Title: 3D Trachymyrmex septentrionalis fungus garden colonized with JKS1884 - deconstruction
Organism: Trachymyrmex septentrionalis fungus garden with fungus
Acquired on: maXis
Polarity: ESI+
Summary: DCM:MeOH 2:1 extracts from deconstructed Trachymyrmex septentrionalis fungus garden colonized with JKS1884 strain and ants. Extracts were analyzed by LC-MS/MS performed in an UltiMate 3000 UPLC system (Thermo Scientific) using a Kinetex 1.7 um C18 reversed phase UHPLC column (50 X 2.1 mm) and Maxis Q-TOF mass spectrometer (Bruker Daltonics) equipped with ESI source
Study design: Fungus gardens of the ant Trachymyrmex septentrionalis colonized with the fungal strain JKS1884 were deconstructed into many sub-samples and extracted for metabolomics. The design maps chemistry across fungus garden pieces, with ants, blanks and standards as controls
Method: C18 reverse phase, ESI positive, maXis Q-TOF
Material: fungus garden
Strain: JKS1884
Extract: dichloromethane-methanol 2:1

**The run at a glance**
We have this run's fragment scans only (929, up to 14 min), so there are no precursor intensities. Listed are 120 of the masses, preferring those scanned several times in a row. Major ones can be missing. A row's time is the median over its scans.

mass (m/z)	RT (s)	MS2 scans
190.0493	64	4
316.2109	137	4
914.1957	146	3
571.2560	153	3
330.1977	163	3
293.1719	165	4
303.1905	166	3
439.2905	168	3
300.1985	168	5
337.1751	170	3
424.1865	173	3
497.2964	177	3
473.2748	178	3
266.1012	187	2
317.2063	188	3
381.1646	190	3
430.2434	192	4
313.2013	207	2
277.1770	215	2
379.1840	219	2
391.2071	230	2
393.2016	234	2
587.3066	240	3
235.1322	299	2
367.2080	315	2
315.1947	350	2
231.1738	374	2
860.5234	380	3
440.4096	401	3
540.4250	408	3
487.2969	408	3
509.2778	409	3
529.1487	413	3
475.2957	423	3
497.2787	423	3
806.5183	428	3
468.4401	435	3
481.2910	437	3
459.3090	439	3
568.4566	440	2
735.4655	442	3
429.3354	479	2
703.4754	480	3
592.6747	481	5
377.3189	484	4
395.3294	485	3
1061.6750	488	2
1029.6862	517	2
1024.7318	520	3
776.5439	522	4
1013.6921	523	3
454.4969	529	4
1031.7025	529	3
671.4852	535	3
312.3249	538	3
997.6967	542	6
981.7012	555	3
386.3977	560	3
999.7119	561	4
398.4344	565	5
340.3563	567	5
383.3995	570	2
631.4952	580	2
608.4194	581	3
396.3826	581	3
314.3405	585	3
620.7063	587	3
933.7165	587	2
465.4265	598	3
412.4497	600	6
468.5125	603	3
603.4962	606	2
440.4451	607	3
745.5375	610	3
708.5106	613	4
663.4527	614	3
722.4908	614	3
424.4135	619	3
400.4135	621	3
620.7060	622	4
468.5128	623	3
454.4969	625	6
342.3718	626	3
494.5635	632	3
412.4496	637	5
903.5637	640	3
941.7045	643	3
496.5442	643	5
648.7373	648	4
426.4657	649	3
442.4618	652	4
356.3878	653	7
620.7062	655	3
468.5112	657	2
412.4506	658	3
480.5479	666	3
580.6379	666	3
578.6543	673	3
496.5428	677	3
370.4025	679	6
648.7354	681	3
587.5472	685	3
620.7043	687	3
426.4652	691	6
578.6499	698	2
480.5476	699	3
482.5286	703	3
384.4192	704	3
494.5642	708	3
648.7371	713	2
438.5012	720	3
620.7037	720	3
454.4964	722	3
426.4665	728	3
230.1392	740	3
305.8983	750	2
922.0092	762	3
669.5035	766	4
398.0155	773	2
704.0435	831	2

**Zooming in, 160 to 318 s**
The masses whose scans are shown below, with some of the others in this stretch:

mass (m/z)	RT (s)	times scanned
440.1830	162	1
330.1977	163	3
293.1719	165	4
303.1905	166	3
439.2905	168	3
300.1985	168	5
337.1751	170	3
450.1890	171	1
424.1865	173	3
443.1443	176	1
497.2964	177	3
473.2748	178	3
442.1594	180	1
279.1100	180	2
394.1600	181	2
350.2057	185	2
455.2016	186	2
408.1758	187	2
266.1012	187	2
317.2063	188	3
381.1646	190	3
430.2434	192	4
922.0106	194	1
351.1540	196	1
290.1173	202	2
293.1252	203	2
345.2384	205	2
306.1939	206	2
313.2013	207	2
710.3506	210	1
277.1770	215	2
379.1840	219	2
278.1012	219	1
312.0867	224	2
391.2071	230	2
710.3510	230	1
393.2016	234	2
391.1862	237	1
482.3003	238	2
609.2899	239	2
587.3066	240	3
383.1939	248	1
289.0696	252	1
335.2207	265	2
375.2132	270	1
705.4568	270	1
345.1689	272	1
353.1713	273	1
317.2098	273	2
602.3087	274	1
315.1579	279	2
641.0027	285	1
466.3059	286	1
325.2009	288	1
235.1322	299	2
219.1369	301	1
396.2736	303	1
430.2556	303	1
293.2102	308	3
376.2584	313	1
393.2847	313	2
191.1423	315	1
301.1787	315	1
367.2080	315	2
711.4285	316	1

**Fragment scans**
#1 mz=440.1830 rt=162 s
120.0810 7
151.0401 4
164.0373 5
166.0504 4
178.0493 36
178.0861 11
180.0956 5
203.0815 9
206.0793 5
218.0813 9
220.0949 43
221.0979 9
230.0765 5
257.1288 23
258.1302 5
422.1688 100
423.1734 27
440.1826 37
The ion is C23H26N3O6+. Estimated probability 0.97.
Peak assignments:
422.1688 = C23H24N3O5+
257.1288 = C15H17N2O2+
230.0765 = C8H12N3O5+
218.0813 = C12H12NO3+
203.0815 = C11H11N2O2+
178.0861 = C10H12NO2+
178.0493 = C9H8NO3+
166.0504 = C8H8NO3+
120.0810 = C8H10N+

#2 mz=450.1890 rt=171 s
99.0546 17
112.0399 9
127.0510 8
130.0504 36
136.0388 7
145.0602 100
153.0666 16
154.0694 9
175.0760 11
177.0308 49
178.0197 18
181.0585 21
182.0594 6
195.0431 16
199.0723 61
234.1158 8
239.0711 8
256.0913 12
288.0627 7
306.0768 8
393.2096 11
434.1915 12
C18H32N3O8S+; most likely C18H31N3O8S as [M+H]+. No structure assigned. Estimated probability 0.96.
Peak assignments:
288.0627 = C10H14N3O5S+
256.0913 = C10H14N3O5+
234.1158 = C10H20NO3S+
178.0197 = C8H6N2OS+•
145.0602 = C5H9N2O3+
136.0388 = C7H6NO2+
130.0504 = C5H8NO3+
112.0399 = C5H6NO2+
99.0546 = C4H7N2O+

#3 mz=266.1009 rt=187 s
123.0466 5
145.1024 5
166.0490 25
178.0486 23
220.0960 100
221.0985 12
C13H16NO5+; most likely C13H15NO5 as [M+H]+. No structure assigned. Estimated probability 0.97. Likely class: Carboxylic acids and derivatives.
Peak assignments:
220.0960 = C12H14NO3+
178.0486 = C9H8NO3+
166.0490 = C8H8NO3+
Candidates for C13H15NO5 [M+H]+, with the chance of each:
0.13 CC(C)C(C(=O)O)N1Cc2c(O)cc(O)cc2C1=O (in silico)
0.05 Meyeroguilline A, O=C(O)CCCCN1Cc2c(O)cc(O)cc2C1=O
0.04 CCCC(C(=O)O)N1Cc2c(O)cc(O)cc2C1=O (in silico)
0.78 not listed

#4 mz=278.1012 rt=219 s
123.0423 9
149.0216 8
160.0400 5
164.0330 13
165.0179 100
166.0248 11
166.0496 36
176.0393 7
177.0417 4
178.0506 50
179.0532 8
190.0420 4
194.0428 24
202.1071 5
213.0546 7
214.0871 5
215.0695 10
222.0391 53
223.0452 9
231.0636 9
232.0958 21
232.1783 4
The ion is C14H16NO5+. Estimated probability 0.99.
Peak assignments:
232.0958 = C13H14NO3+
231.0636 = C13H11O4+
222.0391 = C10H8NO5+
215.0695 = C13H11O3+
213.0546 = C13H9O3+
166.0496 = C8H8NO3+
166.0248 = C8H6O4+•
165.0179 = C8H5O4+
164.0330 = C8H6NO3+

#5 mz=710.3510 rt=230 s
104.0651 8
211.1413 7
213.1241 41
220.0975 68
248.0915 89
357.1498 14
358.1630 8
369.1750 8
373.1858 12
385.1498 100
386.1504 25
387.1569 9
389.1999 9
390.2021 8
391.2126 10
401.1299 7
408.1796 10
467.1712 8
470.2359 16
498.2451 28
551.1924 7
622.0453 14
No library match. Ranked ion formulas (unconfirmed): C37H53NNaO11+ 0.13.

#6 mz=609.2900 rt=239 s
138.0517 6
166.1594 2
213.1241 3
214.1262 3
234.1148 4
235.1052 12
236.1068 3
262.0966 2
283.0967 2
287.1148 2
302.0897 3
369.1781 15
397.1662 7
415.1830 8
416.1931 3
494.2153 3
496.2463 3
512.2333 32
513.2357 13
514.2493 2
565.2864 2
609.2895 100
C30H42N4NaO8+; most likely C30H42N4O8 as [M+Na]+. No structure assigned. Estimated probability 0.90.
Peak assignments:
609.2895 = C30H42N4NaO8+ precursor
514.2493 = C25H37N3NaO7+
512.2333 = C25H35N3NaO7+
416.1931 = C23H27N3NaO3+
397.1662 = C15H26N4NaO7+
302.0897 = C16H13N3NaO2+
262.0966 = C16H12N3O+
235.1052 = C10H16N2NaO3+
234.1148 = C16H14N2+•
166.1594 = C11H20N+
138.0517 = C5H9NNaO2+

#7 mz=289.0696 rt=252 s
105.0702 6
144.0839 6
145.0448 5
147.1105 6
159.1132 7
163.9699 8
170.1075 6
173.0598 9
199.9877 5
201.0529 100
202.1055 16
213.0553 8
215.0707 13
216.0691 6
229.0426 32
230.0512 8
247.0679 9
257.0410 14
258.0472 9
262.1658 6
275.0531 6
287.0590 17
Best ion formula, uncertain: C15H13O6+.

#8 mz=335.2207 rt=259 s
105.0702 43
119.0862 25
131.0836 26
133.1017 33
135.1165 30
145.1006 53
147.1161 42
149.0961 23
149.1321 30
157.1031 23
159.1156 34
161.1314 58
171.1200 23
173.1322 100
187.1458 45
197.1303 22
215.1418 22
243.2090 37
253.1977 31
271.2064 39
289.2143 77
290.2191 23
C20H31O4+; most likely C20H30O4 as [M+H]+. No structure assigned. Estimated probability 0.85.
Peak assignments:
289.2143 = C19H29O2+
271.2064 = C19H27O+
243.2090 = C18H27+
215.1418 = C15H19O+
173.1322 = C13H17+
161.1314 = C12H17+
159.1156 = C12H15+
149.1321 = C11H17+
149.0961 = C10H13O+
147.1161 = C11H15+
145.1006 = C11H13+
135.1165 = C10H15+
133.1017 = C10H13+
119.0862 = C9H11+
105.0702 = C8H9+
Candidates for C20H30O4 [M+H]+, with the chance of each:
0.20 C=CC1(C)CC(O)C2(CCC3C(C)(C(=O)O)CCCC3(C)C2=O)C1
0.11 Agathic acid, C=C1CCC2C(C)(C(=O)O)CCCC2(C)C1CCC(C)=CC(=O)O
0.69 not listed

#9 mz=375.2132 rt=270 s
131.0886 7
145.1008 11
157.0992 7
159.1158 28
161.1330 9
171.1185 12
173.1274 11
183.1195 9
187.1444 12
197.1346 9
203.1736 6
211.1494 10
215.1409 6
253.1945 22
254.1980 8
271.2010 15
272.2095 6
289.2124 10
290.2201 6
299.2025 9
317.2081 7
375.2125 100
The ion is C20H32NaO5+. Estimated probability 0.97.
Peak assignments:
375.2125 = C20H32NaO5+ precursor
317.2081 = C18H30NaO3+
289.2124 = C17H30NaO2+
253.1945 = C19H25+
215.1409 = C13H20NaO+
161.1330 = C12H17+
159.1158 = C12H15+
145.1008 = C11H13+

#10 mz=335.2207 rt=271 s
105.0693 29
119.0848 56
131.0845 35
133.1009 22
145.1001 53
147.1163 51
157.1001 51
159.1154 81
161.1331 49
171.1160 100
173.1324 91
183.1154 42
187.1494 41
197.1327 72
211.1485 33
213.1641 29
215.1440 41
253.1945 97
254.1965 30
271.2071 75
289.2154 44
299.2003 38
C20H31O4+; most likely C20H30O4 as [M+H]+. No structure assigned. Estimated probability 0.86.
Peak assignments:
299.2003 = C20H27O2+
289.2154 = C19H29O2+
253.1945 = C19H25+
213.1641 = C16H21+
183.1154 = C14H15+
173.1324 = C13H17+
171.1160 = C13H15+
157.1001 = C12H13+
147.1163 = C11H15+
145.1001 = C11H13+
133.1009 = C10H13+
131.0845 = C10H11+
119.0848 = C9H11+
105.0693 = C8H9+

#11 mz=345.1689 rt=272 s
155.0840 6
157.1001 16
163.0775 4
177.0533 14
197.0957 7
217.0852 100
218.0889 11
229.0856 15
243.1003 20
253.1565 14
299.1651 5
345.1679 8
C20H25O5+; most likely C20H24O5 as [M+H]+. No structure assigned. Estimated probability 0.97.
Peak assignments:
345.1679 = C20H25O5+ precursor
299.1651 = C19H23O3+
243.1003 = C15H15O3+
229.0856 = C14H13O3+
217.0852 = C13H13O3+
197.0957 = C14H13O+
177.0533 = C10H9O3+
157.1001 = C12H13+
Candidates for C20H24O5 [M+H]+, with the chance of each:
0.19 CC(C(=O)O)c1ccc2c(c1)C(=O)CC1C(C)(C(=O)O)CCCC21C (in silico)
0.05 CC1(C(=O)O)CCCC2(C)C3=C(CCC12)C(=O)C1=C(CC3)C(=O)OC1
0.76 not listed

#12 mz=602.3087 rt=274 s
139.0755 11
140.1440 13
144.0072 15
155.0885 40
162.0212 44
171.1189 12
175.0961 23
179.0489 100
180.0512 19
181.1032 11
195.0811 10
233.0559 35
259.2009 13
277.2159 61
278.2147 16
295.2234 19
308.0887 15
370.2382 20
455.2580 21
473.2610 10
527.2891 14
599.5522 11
C28H48N3O9S+; most likely C28H47N3O9S as [M+H]+. No structure assigned. Estimated probability 0.77.
Peak assignments:
527.2891 = C27H45NO7S+•
455.2580 = C23H39N2O5S+
295.2234 = C13H31N2O5+
278.2147 = C14H32NO2S+
277.2159 = C18H29O2+
259.2009 = C13H27N2O3+
233.0559 = C11H9N2O4+
195.0811 = C9H13N3S+•
181.1032 = C11H17S+
175.0961 = C8H15O4+
171.1189 = C10H19S+
162.0212 = C5H8NO3S+
155.0885 = C9H15S+
140.1440 = C9H18N+
139.0755 = C8H11O2+

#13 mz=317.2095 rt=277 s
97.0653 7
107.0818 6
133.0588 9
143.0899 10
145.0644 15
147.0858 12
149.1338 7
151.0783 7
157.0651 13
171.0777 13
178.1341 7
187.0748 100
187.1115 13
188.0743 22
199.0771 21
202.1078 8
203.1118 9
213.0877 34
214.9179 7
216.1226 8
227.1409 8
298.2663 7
Best ion formula, uncertain: C20H29O3+. Estimated probability 0.55.
Peak assignments:
187.1115 = C13H15O+
187.0748 = C12H11O2+
157.0651 = C11H9O+
145.0644 = C10H9O+
97.0653 = C6H9O+

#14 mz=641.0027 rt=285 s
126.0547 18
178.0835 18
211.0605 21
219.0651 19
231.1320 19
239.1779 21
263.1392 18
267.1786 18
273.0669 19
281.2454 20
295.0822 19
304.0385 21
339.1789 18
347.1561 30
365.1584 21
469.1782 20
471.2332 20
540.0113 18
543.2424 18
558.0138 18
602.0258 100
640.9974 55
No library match. No confident formula. By mass alone: 126.0547 C6H8NO2+.

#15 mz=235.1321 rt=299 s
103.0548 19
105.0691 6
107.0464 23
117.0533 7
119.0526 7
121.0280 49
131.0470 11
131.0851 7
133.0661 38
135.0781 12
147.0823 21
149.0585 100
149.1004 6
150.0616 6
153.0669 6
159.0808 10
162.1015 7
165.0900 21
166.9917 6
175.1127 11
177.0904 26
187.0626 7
C14H19O3+; most likely C14H18O3 as [M+H]+. No structure assigned. Estimated probability 0.74.
Peak assignments:
177.0904 = C11H13O2+
165.0900 = C10H13O2+
159.0808 = C11H11O+
149.0585 = C9H9O2+
131.0851 = C10H11+
121.0280 = C7H5O2+
105.0691 = C8H9+
103.0548 = C8H7+

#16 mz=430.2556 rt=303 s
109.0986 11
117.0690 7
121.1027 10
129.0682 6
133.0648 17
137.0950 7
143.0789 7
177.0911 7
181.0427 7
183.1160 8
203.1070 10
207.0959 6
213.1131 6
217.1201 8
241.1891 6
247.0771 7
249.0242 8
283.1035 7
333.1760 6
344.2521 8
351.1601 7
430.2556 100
The ion is C23H37NNaO5+. Another ion of the same compound would help confirm this.

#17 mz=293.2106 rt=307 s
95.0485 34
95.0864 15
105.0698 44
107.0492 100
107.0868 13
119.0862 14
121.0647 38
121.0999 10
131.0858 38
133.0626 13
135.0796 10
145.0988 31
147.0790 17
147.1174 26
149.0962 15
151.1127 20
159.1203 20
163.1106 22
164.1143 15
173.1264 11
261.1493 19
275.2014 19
C18H29O3+; most likely C18H28O3 as [M+H]+. No structure assigned. Estimated probability 0.76.
Peak assignments:
275.2014 = C18H27O2+
163.1106 = C11H15O+
149.0962 = C10H13O+
147.1174 = C11H15+
135.0796 = C9H11O+
131.0858 = C10H11+
121.0999 = C9H13+
121.0647 = C8H9O+
119.0862 = C9H11+
107.0492 = C7H7O+
105.0698 = C8H9+
95.0485 = C6H7O+

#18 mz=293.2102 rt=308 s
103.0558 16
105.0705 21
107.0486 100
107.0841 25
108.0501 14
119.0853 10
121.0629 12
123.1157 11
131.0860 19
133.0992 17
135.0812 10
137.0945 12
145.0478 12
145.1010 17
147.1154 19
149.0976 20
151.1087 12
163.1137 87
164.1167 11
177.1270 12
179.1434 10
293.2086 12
The ion is C18H29O3+.

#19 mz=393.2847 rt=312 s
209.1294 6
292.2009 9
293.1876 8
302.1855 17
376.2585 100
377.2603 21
Tentatively CC(C)(C)C(=O)Nc1cc(NC(=O)C(C)(C)C)cc(NC(=O)C(C)(C)C)c1 (C21H33N3O3, [M+NH4]+). Estimated probability 0.67.
Peak assignments:
376.2585 = C21H34N3O3+
302.1855 = C19H26O3+•
292.2009 = C16H26N3O2+
Candidates for C21H33N3O3 [M+NH4]+, with the chance of each:
0.67 CC(C)(C)C(=O)Nc1cc(NC(=O)C(C)(C)C)cc(NC(=O)C(C)(C)C)c1
0.05 N-[3,5-bis(2-methylbutanoylamino)phenyl]-2-methylbutanamide, CCC(C)C(=O)Nc1cc(NC(=O)C(C)CC)cc(NC(=O)C(C)CC)c1
0.28 not listed

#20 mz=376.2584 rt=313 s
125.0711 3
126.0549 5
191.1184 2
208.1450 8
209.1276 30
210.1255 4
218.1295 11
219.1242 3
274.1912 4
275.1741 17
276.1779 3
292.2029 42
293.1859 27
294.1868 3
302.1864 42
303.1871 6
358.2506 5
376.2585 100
Appears at about the same time as scan 19, and together they fit one molecule, C21H33N3O3, as [M+NH4]+ there and [M+H]+ here. Tentatively CC(C)(C)C(=O)Nc1cc(NC(=O)C(C)(C)C)cc(NC(=O)C(C)(C)C)c1 (C21H33N3O3, [M+H]+). Estimated probability 0.70.
Peak assignments:
376.2585 = C21H34N3O3+ precursor
302.1864 = C17H24N3O2+
293.1859 = C16H25N2O3+
275.1741 = C16H23N2O2+
274.1912 = C16H24N3O+
209.1276 = C11H17N2O2+
191.1184 = C11H15N2O+
126.0549 = C6H8NO2+
125.0711 = C6H9N2O+
Candidates for C21H33N3O3 [M+H]+, with the chance of each:
0.70 CC(C)(C)C(=O)Nc1cc(NC(=O)C(C)(C)C)cc(NC(=O)C(C)(C)C)c1
0.30 not listed

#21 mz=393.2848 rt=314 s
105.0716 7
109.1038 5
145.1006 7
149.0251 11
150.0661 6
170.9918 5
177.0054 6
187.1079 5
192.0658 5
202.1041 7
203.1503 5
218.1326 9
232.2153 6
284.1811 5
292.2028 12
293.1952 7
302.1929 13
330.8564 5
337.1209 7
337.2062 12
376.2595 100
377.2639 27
Tentatively CC(C)(C)C(=O)Nc1cc(NC(=O)C(C)(C)C)cc(NC(=O)C(C)(C)C)c1 (C21H33N3O3, [M+NH4]+). A better scan would help confirm this. Estimated probability 0.61.
Peak assignments:
376.2595 = C21H34N3O3+
293.1952 = C15H25N4O2+
203.1503 = C8H19N4O2+
192.0658 = C10H10NO3+
187.1079 = C8H15N2O3+
150.0661 = C7H8N3O+
145.1006 = C11H13+
Candidates for C21H33N3O3 [M+NH4]+, with the chance of each:
0.61 CC(C)(C)C(=O)Nc1cc(NC(=O)C(C)(C)C)cc(NC(=O)C(C)(C)C)c1
0.04 N-[3,5-bis(2-methylbutanoylamino)phenyl]-2-methylbutanamide, CCC(C)C(=O)Nc1cc(NC(=O)C(C)CC)cc(NC(=O)C(C)CC)c1
0.35 not listed

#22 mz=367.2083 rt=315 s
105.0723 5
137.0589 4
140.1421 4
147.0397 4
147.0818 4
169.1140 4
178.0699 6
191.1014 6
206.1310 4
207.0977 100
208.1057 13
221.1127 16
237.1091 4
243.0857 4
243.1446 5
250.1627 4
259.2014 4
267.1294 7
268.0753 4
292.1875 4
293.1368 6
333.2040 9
Best ion formula, uncertain: C18H32NaO6+. Estimated probability 0.57.
Peak assignments:
293.1368 = C14H22NaO5+
259.2014 = C16H28NaO+
237.1091 = C11H18NaO4+
207.0977 = C10H16NaO3+
137.0589 = C8H9O2+
Candidates for C18H32O6 [M+Na]+, with the chance of each:
0.19 triethyl nonane-1,5,5-tricarboxylate, CCCCC(CCCCC(=O)OCC)(C(=O)OCC)C(=O)OCC
0.04 triethyl nonane-1,1,5-tricarboxylate, CCCCC(CCCC(C(=O)OCC)C(=O)OCC)C(=O)OCC
0.77 not listed

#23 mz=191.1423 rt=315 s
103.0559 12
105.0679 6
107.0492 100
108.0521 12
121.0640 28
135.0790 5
The ion is C13H19O+. A better scan would help confirm this. Estimated probability 0.98.
Peak assignments:
121.0640 = C8H9O+
107.0492 = C7H7O+

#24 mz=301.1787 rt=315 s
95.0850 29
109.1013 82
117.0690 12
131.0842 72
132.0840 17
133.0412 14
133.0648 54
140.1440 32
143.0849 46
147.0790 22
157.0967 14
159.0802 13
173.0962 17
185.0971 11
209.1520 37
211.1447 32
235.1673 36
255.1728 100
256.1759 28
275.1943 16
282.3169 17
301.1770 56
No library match. No confident formula. Precursor loses CH2O2 to 255.1728. By mass alone: 143.0849 C11H11+, 117.0690 C9H9+, 109.1013 C8H13+, 95.0850 C7H11+.

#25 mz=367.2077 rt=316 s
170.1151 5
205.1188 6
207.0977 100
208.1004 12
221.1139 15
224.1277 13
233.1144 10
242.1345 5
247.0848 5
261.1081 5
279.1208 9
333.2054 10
Tentatively the lipid FA 18:2;O4 (C18H32O6, [M+Na]+). Estimated probability 0.52.
Peak assignments:
279.1208 = C13H20NaO5+
233.1144 = C12H18NaO3+
221.1139 = C11H18NaO3+
207.0977 = C10H16NaO3+
205.1188 = C11H18NaO2+

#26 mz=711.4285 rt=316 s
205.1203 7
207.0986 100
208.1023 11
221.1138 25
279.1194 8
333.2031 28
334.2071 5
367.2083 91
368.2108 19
Appears at about the same time as scan 25, and together they fit one molecule, C18H32O6, as [M+Na]+ there and [2M+Na]+ here. The ion is then C36H64NaO12+.
Peak assignments:
367.2083 = C18H32NaO6+
333.2031 = C18H30NaO4+
279.1194 = C13H20NaO5+
221.1138 = C11H18NaO3+
207.0986 = C10H16NaO3+
205.1203 = C11H18NaO2+

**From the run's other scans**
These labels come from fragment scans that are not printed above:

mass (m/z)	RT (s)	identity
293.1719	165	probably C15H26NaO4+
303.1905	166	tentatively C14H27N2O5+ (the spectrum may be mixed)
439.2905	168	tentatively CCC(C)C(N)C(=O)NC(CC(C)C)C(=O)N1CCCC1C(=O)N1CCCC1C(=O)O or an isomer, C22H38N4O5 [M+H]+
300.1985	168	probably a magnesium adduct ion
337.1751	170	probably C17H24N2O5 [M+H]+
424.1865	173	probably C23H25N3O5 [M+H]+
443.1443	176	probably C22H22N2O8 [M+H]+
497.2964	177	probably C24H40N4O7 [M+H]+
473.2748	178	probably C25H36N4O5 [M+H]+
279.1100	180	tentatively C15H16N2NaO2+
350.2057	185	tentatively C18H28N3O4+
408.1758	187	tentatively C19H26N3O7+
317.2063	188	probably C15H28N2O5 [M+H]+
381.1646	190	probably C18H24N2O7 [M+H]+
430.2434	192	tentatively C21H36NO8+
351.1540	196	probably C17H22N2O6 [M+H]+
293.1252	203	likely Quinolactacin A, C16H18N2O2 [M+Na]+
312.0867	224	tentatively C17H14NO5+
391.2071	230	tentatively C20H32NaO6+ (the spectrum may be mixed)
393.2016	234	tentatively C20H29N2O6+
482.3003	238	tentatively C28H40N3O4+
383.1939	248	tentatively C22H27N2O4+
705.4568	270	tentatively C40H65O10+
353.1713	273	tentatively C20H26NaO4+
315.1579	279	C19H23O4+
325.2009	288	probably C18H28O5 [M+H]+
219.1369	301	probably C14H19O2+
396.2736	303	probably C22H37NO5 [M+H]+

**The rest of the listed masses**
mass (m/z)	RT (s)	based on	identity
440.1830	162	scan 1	C23H26N3O6+
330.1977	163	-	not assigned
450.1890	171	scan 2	probably C18H31N3O8S [M+H]+
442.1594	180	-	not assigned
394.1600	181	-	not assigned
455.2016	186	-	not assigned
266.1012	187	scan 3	probably C13H15NO5 [M+H]+
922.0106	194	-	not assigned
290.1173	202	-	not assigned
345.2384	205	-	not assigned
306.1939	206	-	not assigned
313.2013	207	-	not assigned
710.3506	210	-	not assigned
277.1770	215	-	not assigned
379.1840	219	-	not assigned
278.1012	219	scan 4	C14H16NO5+
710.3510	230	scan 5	not assigned
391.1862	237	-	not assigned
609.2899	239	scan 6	probably C30H42N4O8 [M+Na]+
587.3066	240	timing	probably [M+H]+ of the molecule that gives 609.2899 (C30H42N4O8)
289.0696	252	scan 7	tentatively C15H13O6+
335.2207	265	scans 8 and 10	probably C20H30O4 [M+H]+
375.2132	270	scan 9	C20H32NaO5+
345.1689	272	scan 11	probably C20H24O5 [M+H]+
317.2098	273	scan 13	tentatively C20H29O3+
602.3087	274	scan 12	probably C28H47N3O9S [M+H]+
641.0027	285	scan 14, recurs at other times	not assigned (perhaps background, or a peak's tail)
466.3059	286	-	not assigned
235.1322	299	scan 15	probably C14H18O3 [M+H]+
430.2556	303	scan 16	probably C23H37NNaO5+
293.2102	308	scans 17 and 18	probably C18H28O3 [M+H]+
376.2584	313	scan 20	tentatively CC(C)(C)C(=O)Nc1cc(NC(=O)C(C)(C)C)cc(NC(=O)C(C)(C)C)c1, C21H33N3O3 [M+H]+, usually a lab contaminant
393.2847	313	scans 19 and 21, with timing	probably [M+NH4]+ of the molecule that gives 376.2584 (C21H33N3O3), usually a lab contaminant
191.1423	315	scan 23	probably C13H19O+
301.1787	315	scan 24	not assigned
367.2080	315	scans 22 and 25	tentatively FA 18:2;O4, C18H32O6 [M+Na]+
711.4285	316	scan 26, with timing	probably [2M+Na]+ of the molecule that gives 367.2080 (tentatively FA 18:2;O4)

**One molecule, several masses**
- At 239 s, 2 masses probably come from one molecule, C30H42N4O8: 609.2899 [M+Na]+ and 587.3066 [M+H]+.
- At 313 s, 2 masses probably come from one molecule, tentatively CC(C)(C)C(=O)Nc1cc(NC(=O)C(C)(C)C)cc(NC(=O)C(C)(C)C)c1 (C21H33N3O3), usually a lab contaminant: 376.2584 [M+H]+ and 393.2847 [M+NH4]+.
- At 315 s, 2 masses probably come from one molecule, tentatively FA 18:2;O4 (C18H32O6): 367.2080 [M+Na]+ and 711.4285 [2M+Na]+.